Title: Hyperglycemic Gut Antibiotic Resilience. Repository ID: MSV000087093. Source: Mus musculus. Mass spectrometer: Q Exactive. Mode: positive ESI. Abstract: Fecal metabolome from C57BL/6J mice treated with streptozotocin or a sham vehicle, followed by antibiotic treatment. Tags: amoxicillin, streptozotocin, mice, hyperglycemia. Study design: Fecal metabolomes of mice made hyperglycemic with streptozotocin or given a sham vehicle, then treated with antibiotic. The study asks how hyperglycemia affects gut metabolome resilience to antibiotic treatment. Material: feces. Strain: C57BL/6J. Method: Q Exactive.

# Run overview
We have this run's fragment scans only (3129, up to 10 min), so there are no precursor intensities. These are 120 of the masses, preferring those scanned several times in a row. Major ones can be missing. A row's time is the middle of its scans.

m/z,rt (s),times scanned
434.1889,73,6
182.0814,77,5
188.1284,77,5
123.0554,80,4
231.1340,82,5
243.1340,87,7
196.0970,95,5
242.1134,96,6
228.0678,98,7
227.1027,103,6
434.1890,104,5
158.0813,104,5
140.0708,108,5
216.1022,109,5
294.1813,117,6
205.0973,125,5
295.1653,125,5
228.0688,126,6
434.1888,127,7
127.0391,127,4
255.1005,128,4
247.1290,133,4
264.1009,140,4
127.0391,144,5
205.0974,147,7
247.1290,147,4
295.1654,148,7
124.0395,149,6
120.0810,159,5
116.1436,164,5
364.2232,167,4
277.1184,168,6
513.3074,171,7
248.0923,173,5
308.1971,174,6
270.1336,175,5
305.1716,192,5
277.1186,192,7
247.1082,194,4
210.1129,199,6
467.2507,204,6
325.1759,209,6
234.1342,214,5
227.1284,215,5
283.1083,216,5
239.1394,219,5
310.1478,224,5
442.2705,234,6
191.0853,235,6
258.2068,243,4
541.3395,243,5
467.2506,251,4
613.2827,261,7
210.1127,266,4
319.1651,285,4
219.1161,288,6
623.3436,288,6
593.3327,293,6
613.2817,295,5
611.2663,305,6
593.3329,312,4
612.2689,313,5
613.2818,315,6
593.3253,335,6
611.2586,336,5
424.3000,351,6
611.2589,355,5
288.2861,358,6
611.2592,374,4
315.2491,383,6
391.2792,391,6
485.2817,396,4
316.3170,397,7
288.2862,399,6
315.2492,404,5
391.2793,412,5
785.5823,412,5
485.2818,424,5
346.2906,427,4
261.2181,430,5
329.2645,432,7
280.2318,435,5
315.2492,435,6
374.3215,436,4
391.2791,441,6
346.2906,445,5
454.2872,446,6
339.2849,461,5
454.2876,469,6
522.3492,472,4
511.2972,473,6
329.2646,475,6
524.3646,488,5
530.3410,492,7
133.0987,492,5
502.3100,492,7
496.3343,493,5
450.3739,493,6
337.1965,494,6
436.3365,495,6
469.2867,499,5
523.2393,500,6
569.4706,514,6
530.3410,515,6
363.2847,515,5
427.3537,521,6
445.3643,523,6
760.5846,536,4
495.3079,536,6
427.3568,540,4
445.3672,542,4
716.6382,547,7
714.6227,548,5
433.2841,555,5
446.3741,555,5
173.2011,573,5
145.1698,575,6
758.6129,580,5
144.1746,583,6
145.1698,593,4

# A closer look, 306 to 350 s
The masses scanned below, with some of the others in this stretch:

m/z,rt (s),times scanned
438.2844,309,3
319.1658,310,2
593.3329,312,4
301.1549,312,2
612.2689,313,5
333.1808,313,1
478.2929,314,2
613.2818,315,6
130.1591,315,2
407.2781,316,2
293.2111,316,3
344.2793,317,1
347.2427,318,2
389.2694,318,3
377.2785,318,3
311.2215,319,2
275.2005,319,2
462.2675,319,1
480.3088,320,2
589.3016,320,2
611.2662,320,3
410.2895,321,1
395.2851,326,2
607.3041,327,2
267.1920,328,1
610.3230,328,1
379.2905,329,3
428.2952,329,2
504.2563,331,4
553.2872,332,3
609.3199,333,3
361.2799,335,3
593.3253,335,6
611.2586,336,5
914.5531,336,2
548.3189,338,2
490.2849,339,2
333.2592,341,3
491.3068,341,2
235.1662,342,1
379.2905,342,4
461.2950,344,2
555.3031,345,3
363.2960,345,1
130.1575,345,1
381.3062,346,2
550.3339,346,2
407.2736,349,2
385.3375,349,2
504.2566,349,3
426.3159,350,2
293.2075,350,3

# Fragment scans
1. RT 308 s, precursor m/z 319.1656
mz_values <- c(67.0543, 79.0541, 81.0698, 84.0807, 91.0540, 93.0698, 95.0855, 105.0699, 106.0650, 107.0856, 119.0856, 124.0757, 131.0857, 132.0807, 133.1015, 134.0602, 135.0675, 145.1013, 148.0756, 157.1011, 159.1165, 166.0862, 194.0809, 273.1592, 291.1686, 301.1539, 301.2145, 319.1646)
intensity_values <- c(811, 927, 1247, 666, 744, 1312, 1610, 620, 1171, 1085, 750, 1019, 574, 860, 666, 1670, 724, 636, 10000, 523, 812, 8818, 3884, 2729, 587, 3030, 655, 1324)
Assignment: Likely formula C17H22N2O4 ([M+H]+, ion C17H23N2O4+).
Peak assignments: 67.0543 C5H7+; 79.0541 C6H7+; 81.0698 C6H9+; 84.0807 C5H10N+; 91.0540 C7H7+; 93.0698 C7H9+; 95.0855 C7H11+; 105.0699 C8H9+; 106.0650 C7H8N+; 107.0856 C8H11+; 119.0856 C9H11+; 124.0757 C7H10NO+; 131.0857 C10H11+; 132.0807 C9H10N+; 133.1015 C10H13+; 134.0602 C8H8NO+; 145.1013 C11H13+; 148.0756 C9H10NO+; 157.1011 C12H13+; 159.1165 C12H15+; 166.0862 C9H12NO2+; 194.0809 C10H12NO3+; 273.1592 C16H21N2O2+ (CH2O2 lost); 291.1686 C16H23N2O3+ (CO lost); 301.1539 C17H21N2O3+ (H2O lost); 319.1646 precursor

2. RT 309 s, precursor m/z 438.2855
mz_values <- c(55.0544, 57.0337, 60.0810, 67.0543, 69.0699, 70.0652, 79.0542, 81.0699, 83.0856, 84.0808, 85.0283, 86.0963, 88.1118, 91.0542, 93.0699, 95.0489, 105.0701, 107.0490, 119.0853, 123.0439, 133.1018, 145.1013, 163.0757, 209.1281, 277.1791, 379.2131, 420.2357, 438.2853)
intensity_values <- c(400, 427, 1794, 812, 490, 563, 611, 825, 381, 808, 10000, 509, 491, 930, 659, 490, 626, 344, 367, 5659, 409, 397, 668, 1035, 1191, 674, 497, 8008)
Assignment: [M+H]+ of CAR 17:4;O2, C24H39NO6 (rule-based lipid annotation).
Peak assignments: 55.0544 C4H7+; 57.0337 C3H5O+; 60.0810 C3H10N+; 67.0543 C5H7+; 69.0699 C5H9+; 70.0652 C4H8N+; 79.0542 C6H7+; 81.0699 C6H9+; 84.0808 C5H10N+; 85.0283 C4H5O2+; 86.0963 C5H12N+; 88.1118 C5H14N+; 91.0542 C7H7+; 93.0699 C7H9+; 95.0489 C6H7O+; 105.0701 C8H9+; 123.0439 C7H7O2+; 133.1018 C10H13+; 163.0757 C10H11O2+; 277.1791 C17H25O3+; 379.2131 C21H31O6+ (C3H9N lost); 438.2853 precursor

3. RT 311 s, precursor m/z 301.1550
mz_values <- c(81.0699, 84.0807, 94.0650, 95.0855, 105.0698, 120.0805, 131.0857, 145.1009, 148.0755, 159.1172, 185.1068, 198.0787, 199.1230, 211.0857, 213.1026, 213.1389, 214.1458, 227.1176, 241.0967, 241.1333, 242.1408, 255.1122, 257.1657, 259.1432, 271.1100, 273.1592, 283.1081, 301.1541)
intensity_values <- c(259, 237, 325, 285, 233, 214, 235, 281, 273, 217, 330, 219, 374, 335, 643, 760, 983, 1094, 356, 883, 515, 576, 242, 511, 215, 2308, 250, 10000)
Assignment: Ion formula C17H21N2O3+; adduct and structure open.
Peak assignments: 81.0699 C6H9+; 84.0807 C5H10N+; 94.0650 C6H8N+; 95.0855 C7H11+; 105.0698 C8H9+; 120.0805 C8H10N+; 131.0857 C10H11+; 145.1009 C11H13+; 148.0755 C9H10NO+; 159.1172 C12H15+; 185.1068 C12H13N2+; 199.1230 C13H15N2+; 211.0857 C13H11N2O+ (C4H10O2 lost); 213.1026 C13H13N2O+ (C4H8O2 lost); 213.1389 C14H17N2+ (C3H4O3 lost); 214.1458 C14H18N2+•; 227.1176 C14H15N2O+ (C3H6O2 lost); 241.0967 C14H13N2O2+ (C3H8O lost); 241.1333 C15H17N2O+ (C2H4O2 lost); 242.1408 C15H18N2O+•; 255.1122 C15H15N2O2+ (C2H6O lost); 257.1657 C16H21N2O+ (CO2 lost); 259.1432 C15H19N2O2+ (C2H2O lost); 273.1592 C16H21N2O2+ (CO lost); 301.1541 precursor

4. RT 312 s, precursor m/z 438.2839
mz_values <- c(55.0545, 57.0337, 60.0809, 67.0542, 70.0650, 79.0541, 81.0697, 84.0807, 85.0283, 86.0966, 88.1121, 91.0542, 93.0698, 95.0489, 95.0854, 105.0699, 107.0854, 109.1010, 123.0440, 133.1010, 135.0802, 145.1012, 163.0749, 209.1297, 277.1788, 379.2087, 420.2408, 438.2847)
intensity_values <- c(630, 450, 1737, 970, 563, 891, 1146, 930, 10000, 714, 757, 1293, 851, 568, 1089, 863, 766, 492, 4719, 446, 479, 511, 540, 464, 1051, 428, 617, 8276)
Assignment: CAR 17:4;O2, C24H39NO6, [M+H]+; acylcarnitine by its class-specific fragments.
Peak assignments: 55.0545 C4H7+; 57.0337 C3H5O+; 60.0809 C3H10N+; 67.0542 C5H7+; 70.0650 C4H8N+; 79.0541 C6H7+; 81.0697 C6H9+; 84.0807 C5H10N+; 85.0283 C4H5O2+; 86.0966 C5H12N+; 88.1121 C5H14N+; 91.0542 C7H7+; 93.0698 C7H9+; 95.0489 C6H7O+; 95.0854 C7H11+; 105.0699 C8H9+; 107.0854 C8H11+; 109.1010 C8H13+; 123.0440 C7H7O2+; 133.1010 C10H13+; 135.0802 C9H11O+; 145.1012 C11H13+; 163.0749 C10H11O2+; 277.1788 C17H25O3+; 379.2087 C21H31O6+ (C3H9N lost); 438.2847 precursor

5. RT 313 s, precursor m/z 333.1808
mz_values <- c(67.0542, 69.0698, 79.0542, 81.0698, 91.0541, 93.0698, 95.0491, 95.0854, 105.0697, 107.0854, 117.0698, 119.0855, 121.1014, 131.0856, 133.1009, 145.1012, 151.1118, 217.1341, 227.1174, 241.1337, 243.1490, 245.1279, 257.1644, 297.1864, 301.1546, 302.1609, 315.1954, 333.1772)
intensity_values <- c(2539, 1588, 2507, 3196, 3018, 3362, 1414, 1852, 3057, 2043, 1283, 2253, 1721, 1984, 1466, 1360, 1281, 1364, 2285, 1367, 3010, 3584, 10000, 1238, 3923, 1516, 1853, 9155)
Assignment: Losses from the precursor: CH4O to 301.1546. Fragments with one fitting formula: 145.1012 C11H13+, 133.1009 C10H13+, 131.0856 C10H11+, 121.1014 C9H13+, 119.0855 C9H11+, 117.0698 C9H9+, 107.0854 C8H11+, 105.0697 C8H9+, 95.0854 C7H11+, 93.0698 C7H9+, 91.0541 C7H7+, 81.0698 C6H9+, 79.0542 C6H7+, 69.0698 C5H9+, 67.0542 C5H7+. Often a marker: 91.0541 (benzyl or tropylium); isomers are possible. Candidate ion formulas, none certain: C18H25N2O4+, score 0.31.

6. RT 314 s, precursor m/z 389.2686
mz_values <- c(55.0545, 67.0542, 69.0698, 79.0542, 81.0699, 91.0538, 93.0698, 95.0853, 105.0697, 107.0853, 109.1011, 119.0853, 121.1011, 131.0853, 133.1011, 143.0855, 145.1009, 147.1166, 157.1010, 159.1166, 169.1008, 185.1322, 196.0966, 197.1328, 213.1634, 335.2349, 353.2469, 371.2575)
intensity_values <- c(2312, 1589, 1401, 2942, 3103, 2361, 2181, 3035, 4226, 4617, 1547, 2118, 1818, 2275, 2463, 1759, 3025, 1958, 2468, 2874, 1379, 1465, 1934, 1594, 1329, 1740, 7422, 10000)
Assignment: Losses from the precursor: H2O to 371.2575, 2 H2O to 353.2469, 3 H2O to 335.2349. Fragments with one fitting formula: 169.1008 C13H13+, 159.1166 C12H15+, 157.1010 C12H13+, 147.1166 C11H15+, 145.1009 C11H13+, 143.0855 C11H11+, 133.1011 C10H13+, 131.0853 C10H11+, 121.1011 C9H13+, 119.0853 C9H11+, 109.1011 C8H13+, 107.0853 C8H11+, 105.0697 C8H9+, 95.0853 C7H11+, 93.0698 C7H9+, 91.0538 C7H7+, 81.0699 C6H9+, 79.0542 C6H7+, 69.0698 C5H9+, 67.0542 C5H7+, 55.0545 C4H7+. Often a marker: 91.0538 (benzyl or tropylium); isomers are possible.

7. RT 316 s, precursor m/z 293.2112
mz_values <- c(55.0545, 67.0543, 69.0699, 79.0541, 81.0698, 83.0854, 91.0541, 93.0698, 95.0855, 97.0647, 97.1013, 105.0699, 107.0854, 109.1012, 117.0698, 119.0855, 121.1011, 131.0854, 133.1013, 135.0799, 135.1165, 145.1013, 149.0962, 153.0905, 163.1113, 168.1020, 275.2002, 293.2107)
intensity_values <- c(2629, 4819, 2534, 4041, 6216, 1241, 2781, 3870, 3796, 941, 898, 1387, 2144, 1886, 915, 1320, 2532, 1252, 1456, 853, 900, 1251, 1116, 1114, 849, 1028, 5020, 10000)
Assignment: Ion formula C18H29O3+; adduct and structure open. Likely class: Fatty Acyls.
Peak assignments: 55.0545 C4H7+; 67.0543 C5H7+; 69.0699 C5H9+; 79.0541 C6H7+; 81.0698 C6H9+; 83.0854 C6H11+; 91.0541 C7H7+; 93.0698 C7H9+; 95.0855 C7H11+; 97.0647 C6H9O+; 97.1013 C7H13+; 105.0699 C8H9+; 107.0854 C8H11+; 109.1012 C8H13+; 117.0698 C9H9+; 119.0855 C9H11+; 121.1011 C9H13+; 131.0854 C10H11+; 133.1013 C10H13+; 135.0799 C9H11O+; 135.1165 C10H15+; 145.1013 C11H13+; 149.0962 C10H13O+; 153.0905 C9H13O2+; 163.1113 C11H15O+; 275.2002 C18H27O2+ (H2O lost); 293.2107 precursor

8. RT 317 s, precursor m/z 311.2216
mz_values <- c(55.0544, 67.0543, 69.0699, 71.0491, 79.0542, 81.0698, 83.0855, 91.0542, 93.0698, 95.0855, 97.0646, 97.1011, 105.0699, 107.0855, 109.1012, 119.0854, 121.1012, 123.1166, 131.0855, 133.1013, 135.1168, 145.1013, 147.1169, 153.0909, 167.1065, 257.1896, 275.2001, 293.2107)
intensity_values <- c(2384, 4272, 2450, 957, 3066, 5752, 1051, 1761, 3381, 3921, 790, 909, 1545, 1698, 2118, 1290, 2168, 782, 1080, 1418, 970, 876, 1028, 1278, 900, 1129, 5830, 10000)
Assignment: Ion formula C18H31O4+; adduct and structure open.
Peak assignments: 55.0544 C4H7+; 67.0543 C5H7+; 69.0699 C5H9+; 71.0491 C4H7O+; 79.0542 C6H7+; 81.0698 C6H9+; 83.0855 C6H11+; 91.0542 C7H7+; 93.0698 C7H9+; 95.0855 C7H11+; 97.0646 C6H9O+; 97.1011 C7H13+; 105.0699 C8H9+; 107.0855 C8H11+; 109.1012 C8H13+; 119.0854 C9H11+; 121.1012 C9H13+; 123.1166 C9H15+; 131.0855 C10H11+; 133.1013 C10H13+; 135.1168 C10H15+; 145.1013 C11H13+; 147.1169 C11H15+; 153.0909 C9H13O2+; 167.1065 C10H15O2+; 257.1896 C18H25O+ (3 H2O lost); 275.2001 C18H27O2+ (2 H2O lost); 293.2107 C18H29O3+ (H2O lost)

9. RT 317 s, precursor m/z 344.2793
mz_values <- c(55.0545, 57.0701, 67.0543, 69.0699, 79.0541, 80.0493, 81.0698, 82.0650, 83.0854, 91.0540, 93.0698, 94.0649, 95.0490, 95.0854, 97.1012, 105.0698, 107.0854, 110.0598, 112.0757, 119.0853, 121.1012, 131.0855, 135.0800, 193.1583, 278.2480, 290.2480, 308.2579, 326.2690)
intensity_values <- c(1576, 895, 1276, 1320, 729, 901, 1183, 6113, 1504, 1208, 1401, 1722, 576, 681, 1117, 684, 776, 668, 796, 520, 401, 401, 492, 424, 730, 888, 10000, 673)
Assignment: Ion formula C19H38NO4+; adduct and structure open.
Peak assignments: 55.0545 C4H7+; 57.0701 C4H9+; 67.0543 C5H7+; 69.0699 C5H9+; 79.0541 C6H7+; 80.0493 C5H6N+; 81.0698 C6H9+; 82.0650 C5H8N+; 83.0854 C6H11+; 91.0540 C7H7+; 93.0698 C7H9+; 94.0649 C6H8N+; 95.0490 C6H7O+; 95.0854 C7H11+; 97.1012 C7H13+; 105.0698 C8H9+; 107.0854 C8H11+; 110.0598 C6H8NO+; 112.0757 C6H10NO+; 119.0853 C9H11+; 121.1012 C9H13+; 131.0855 C10H11+; 135.0800 C9H11O+; 278.2480 C18H32NO+; 290.2480 C19H32NO+ (3 H2O lost); 308.2579 C19H34NO2+ (2 H2O lost); 326.2690 C19H36NO3+ (H2O lost)

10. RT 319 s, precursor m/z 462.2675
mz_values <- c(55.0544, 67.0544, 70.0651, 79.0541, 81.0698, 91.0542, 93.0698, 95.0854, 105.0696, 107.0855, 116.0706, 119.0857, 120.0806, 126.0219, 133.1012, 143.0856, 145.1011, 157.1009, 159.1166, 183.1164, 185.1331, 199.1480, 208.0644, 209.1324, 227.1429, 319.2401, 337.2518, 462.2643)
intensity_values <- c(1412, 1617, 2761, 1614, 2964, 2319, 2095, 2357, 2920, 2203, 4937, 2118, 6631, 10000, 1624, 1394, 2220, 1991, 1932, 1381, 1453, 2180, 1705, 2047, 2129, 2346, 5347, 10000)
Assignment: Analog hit: (((7a,12b)-7,12-dihydroxy-24-oxocholan-24-yl)amino)ethanesulfonic acid | CC(CCC(=O)NCCS(=O)(=O)O)C1CCC2C3C(O)CC4CCCCC4(C)C3CC(O)C12C | [M+H-2H2O]+ | delta -2.0157 | -H2. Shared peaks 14, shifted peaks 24. That gives C26H40NO4S+. Treat the relationship as a lead only.
Peak assignments: 55.0544 C4H7+; 67.0544 C5H7+; 79.0541 C6H7+; 81.0698 C6H9+; 91.0542 C7H7+; 93.0698 C7H9+; 95.0854 C7H11+; 105.0696 C8H9+; 107.0855 C8H11+; 119.0857 C9H11+; 126.0219 C2H8NO3S+; 133.1012 C10H13+; 143.0856 C11H11+; 145.1011 C11H13+; 157.1009 C12H13+; 159.1166 C12H15+; 183.1164 C14H15+; 185.1331 C14H17+; 199.1480 C15H19+; 208.0644 C7H14NO4S+; 209.1324 C16H17+; 227.1429 C16H19O+; 319.2401 C24H31+; 337.2518 C24H33O+; 462.2643 precursor

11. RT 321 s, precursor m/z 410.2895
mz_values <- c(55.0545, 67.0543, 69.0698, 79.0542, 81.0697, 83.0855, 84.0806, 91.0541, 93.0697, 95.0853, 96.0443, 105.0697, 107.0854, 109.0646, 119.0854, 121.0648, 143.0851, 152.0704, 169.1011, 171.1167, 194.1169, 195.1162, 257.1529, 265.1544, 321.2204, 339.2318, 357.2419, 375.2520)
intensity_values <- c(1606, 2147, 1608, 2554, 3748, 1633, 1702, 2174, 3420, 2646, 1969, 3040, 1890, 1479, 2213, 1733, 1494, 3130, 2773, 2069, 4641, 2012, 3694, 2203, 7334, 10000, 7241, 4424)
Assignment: Ion formula C23H40NO5+; adduct and structure open.
Peak assignments: 55.0545 C4H7+; 67.0543 C5H7+; 69.0698 C5H9+; 79.0542 C6H7+; 81.0697 C6H9+; 83.0855 C6H11+; 91.0541 C7H7+; 93.0697 C7H9+; 95.0853 C7H11+; 105.0697 C8H9+; 107.0854 C8H11+; 109.0646 C7H9O+; 119.0854 C9H11+; 121.0648 C8H9O+; 143.0851 C11H11+; 152.0704 C8H10NO2+; 169.1011 C13H13+; 171.1167 C13H15+; 194.1169 C11H16NO2+; 195.1162 C15H15+; 321.2204 C23H29O+; 339.2318 C23H31O2+; 357.2419 C23H33O3+ (2 H2O + NH3 lost); 375.2520 C23H35O4+ (H2O + NH3 lost)

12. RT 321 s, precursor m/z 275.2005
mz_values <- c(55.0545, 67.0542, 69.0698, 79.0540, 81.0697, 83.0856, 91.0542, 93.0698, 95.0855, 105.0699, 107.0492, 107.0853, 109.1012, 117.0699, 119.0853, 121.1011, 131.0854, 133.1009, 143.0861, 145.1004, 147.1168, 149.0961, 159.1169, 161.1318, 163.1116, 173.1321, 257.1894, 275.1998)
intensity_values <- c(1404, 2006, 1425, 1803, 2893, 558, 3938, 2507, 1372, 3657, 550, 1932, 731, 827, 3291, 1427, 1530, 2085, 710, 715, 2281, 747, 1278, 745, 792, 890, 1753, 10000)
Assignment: Ion formula C18H27O2+; adduct and structure open. Likely class: Fatty Acyls. May be an in-source fragment.
Peak assignments: 55.0545 C4H7+; 67.0542 C5H7+; 69.0698 C5H9+; 79.0540 C6H7+; 81.0697 C6H9+; 83.0856 C6H11+; 91.0542 C7H7+; 93.0698 C7H9+; 95.0855 C7H11+; 105.0699 C8H9+; 107.0492 C7H7O+; 107.0853 C8H11+; 109.1012 C8H13+; 117.0699 C9H9+; 119.0853 C9H11+; 121.1011 C9H13+; 131.0854 C10H11+; 133.1009 C10H13+; 143.0861 C11H11+; 145.1004 C11H13+; 147.1168 C11H15+; 149.0961 C10H13O+; 159.1169 C12H15+; 161.1318 C12H17+; 163.1116 C11H15O+; 173.1321 C13H17+; 257.1894 C18H25O+ (H2O lost); 275.1998 precursor

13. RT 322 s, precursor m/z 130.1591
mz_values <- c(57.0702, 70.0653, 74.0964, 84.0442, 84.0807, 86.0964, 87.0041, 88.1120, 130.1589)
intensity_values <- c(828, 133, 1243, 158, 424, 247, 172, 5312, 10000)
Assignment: Ion formula C8H20N+; adduct and structure open. Likely class: Organonitrogen compounds.
Peak assignments: 57.0702 C4H9+ (C4H11N lost); 74.0964 C4H12N+ (C4H8 lost); 86.0964 C5H12N+ (C3H8 lost); 88.1120 C5H14N+ (C3H6 lost); 130.1589 precursor

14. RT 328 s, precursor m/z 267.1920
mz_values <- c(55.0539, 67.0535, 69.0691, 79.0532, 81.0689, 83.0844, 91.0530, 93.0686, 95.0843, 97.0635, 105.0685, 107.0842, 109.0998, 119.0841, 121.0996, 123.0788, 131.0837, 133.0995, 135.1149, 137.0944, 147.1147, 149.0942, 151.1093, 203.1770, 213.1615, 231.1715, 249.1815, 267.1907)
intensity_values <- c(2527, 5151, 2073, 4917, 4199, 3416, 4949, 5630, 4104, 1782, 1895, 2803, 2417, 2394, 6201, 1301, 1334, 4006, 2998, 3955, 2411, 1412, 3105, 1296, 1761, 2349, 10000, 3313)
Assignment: Losses from the precursor: H2O to 249.1815, 2 H2O to 231.1715, 3 H2O to 213.1615, CH2O2 + H2O to 203.1770. Fragments with one fitting formula: 83.0844 C6H11+, 69.0691 C5H9+, 67.0535 C5H7+, 55.0539 C4H7+.

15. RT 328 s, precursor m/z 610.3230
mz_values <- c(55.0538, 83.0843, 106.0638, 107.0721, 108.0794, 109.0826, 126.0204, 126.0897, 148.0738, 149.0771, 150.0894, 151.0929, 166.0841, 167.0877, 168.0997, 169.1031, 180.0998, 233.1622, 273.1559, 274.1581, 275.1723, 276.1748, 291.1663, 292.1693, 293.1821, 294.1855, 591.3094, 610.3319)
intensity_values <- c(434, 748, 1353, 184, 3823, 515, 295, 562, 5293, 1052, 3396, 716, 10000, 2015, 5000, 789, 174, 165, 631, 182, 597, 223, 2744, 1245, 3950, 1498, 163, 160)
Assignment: Best formula C31H38F3N9O as [M+H]+; not identified further.
Peak assignments: 55.0538 C4H7+

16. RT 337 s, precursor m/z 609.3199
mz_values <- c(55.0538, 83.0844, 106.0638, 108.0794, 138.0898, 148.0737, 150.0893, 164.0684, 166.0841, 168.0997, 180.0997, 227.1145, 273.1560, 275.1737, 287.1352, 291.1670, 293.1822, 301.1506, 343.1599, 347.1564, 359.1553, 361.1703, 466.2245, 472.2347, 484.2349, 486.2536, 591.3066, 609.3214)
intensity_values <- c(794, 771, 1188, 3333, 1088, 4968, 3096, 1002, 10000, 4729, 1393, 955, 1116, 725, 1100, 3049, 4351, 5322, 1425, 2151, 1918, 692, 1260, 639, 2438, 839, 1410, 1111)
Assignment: Ion C33H38FN10O+; neutral C33H37FN10O, RDBE 20; structure open.
Peak assignments: 55.0538 C4H7+; 83.0844 C6H11+; 273.1560 C12H17N8+; 287.1352 C12H15N8O+; 291.1670 C12H19N8O+; 293.1822 C12H21N8O+; 301.1506 C13H17N8O+; 343.1599 C23H20FN2+; 484.2349 C26H27FN9+; 486.2536 C26H29FN9+; 591.3066 C33H36FN10+ (H2O lost); 609.3214 precursor

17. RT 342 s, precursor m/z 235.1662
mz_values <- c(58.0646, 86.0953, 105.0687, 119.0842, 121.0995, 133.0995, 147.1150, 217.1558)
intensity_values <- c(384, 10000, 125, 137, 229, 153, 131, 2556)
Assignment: Losses from the precursor: H2O to 217.1558. Candidate ion formulas, none certain: C10H23N2O4+, score 0.59. If right, neutral C10H22N2O4, [M+H]+. Assuming C10H23N2O4+: assigned product ions: 217.1558 C10H21N2O3+, 86.0953 C5H12N+.

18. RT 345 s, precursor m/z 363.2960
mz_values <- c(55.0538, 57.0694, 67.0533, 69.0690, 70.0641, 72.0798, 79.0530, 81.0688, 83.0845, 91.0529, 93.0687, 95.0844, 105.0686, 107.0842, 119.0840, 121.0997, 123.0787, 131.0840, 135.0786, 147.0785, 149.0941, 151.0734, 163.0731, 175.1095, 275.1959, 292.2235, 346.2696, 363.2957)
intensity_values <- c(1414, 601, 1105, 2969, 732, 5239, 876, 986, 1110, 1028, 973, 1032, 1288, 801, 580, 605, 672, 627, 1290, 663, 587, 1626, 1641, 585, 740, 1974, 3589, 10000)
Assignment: Losses from the precursor: NH3 to 346.2696. Fragments with one fitting formula: 83.0845 C6H11+, 72.0798 C4H10N+, 70.0641 C4H8N+, 69.0690 C5H9+, 57.0694 C4H9+, 55.0538 C4H7+.

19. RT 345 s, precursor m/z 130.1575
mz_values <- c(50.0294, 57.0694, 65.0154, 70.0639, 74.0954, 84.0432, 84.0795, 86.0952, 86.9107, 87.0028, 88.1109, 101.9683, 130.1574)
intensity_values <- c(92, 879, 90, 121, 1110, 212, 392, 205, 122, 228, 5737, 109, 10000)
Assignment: Losses from the precursor: C3H6 to 88.1109, C4H8 to 74.0954. Fragments with one fitting formula: 88.1109 C5H14N+, 74.0954 C4H12N+, 57.0694 C4H9+.

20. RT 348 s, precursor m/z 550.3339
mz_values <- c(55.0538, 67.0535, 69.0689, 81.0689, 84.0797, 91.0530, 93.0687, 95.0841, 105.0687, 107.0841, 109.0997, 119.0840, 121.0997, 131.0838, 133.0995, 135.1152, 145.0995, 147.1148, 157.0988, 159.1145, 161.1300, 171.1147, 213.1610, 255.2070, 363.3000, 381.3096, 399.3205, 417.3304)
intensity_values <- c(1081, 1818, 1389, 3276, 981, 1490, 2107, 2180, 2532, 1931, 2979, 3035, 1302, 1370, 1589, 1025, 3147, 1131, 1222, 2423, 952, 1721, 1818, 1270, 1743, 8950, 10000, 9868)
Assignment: Best ion formula, uncertain: C27H50NO8S+. What was isolated is the M+2 isotope of that ion.

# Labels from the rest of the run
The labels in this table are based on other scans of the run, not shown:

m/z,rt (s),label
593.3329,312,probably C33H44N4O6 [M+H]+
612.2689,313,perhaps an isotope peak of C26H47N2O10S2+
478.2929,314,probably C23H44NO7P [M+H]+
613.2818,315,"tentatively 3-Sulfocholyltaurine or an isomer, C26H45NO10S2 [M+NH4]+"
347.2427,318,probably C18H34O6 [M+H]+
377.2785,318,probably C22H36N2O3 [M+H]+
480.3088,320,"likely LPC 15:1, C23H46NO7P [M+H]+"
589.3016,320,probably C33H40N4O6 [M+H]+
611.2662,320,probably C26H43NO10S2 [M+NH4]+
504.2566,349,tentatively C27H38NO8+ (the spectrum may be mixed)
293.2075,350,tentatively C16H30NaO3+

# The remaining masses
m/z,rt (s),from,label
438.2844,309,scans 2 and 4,"CAR 17:4;O2, C24H39NO6 [M+H]+"
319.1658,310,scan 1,probably C17H22N2O4 [M+H]+
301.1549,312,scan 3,C17H21N2O3+
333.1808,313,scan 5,not assigned
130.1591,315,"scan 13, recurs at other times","C8H20N+ (perhaps background, or a peak's tail)"
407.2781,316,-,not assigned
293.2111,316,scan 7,C18H29O3+
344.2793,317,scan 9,C19H38NO4+
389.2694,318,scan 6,not assigned
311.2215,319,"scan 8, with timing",probably [M+H-2H2O]+ of the molecule that gives 347.2427 (C18H34O6)
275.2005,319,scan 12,C18H27O2+
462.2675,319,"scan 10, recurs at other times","C26H40NO4S+ (perhaps background, or a peak's tail)"
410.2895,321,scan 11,C23H40NO5+
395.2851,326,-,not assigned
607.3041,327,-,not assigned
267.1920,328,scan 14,not assigned
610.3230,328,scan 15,probably C31H38F3N9O [M+H]+
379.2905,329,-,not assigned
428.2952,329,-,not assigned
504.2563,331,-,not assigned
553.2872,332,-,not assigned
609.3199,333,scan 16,C33H38FN10O+
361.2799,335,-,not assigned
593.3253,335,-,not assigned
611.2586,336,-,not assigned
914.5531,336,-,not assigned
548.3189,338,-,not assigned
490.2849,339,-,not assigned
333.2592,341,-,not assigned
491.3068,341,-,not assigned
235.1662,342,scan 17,not assigned
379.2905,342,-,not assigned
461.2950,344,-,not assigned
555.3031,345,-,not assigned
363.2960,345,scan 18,not assigned
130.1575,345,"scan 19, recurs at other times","not assigned (perhaps background, or a peak's tail)"
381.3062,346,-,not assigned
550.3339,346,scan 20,perhaps an isotope peak of C27H50NO8S+
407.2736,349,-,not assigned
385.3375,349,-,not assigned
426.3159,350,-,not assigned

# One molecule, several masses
- At 318 s, 2 masses probably come from one molecule, C18H34O6: 347.2427 [M+H]+ and 311.2215 [M+H-2H2O]+.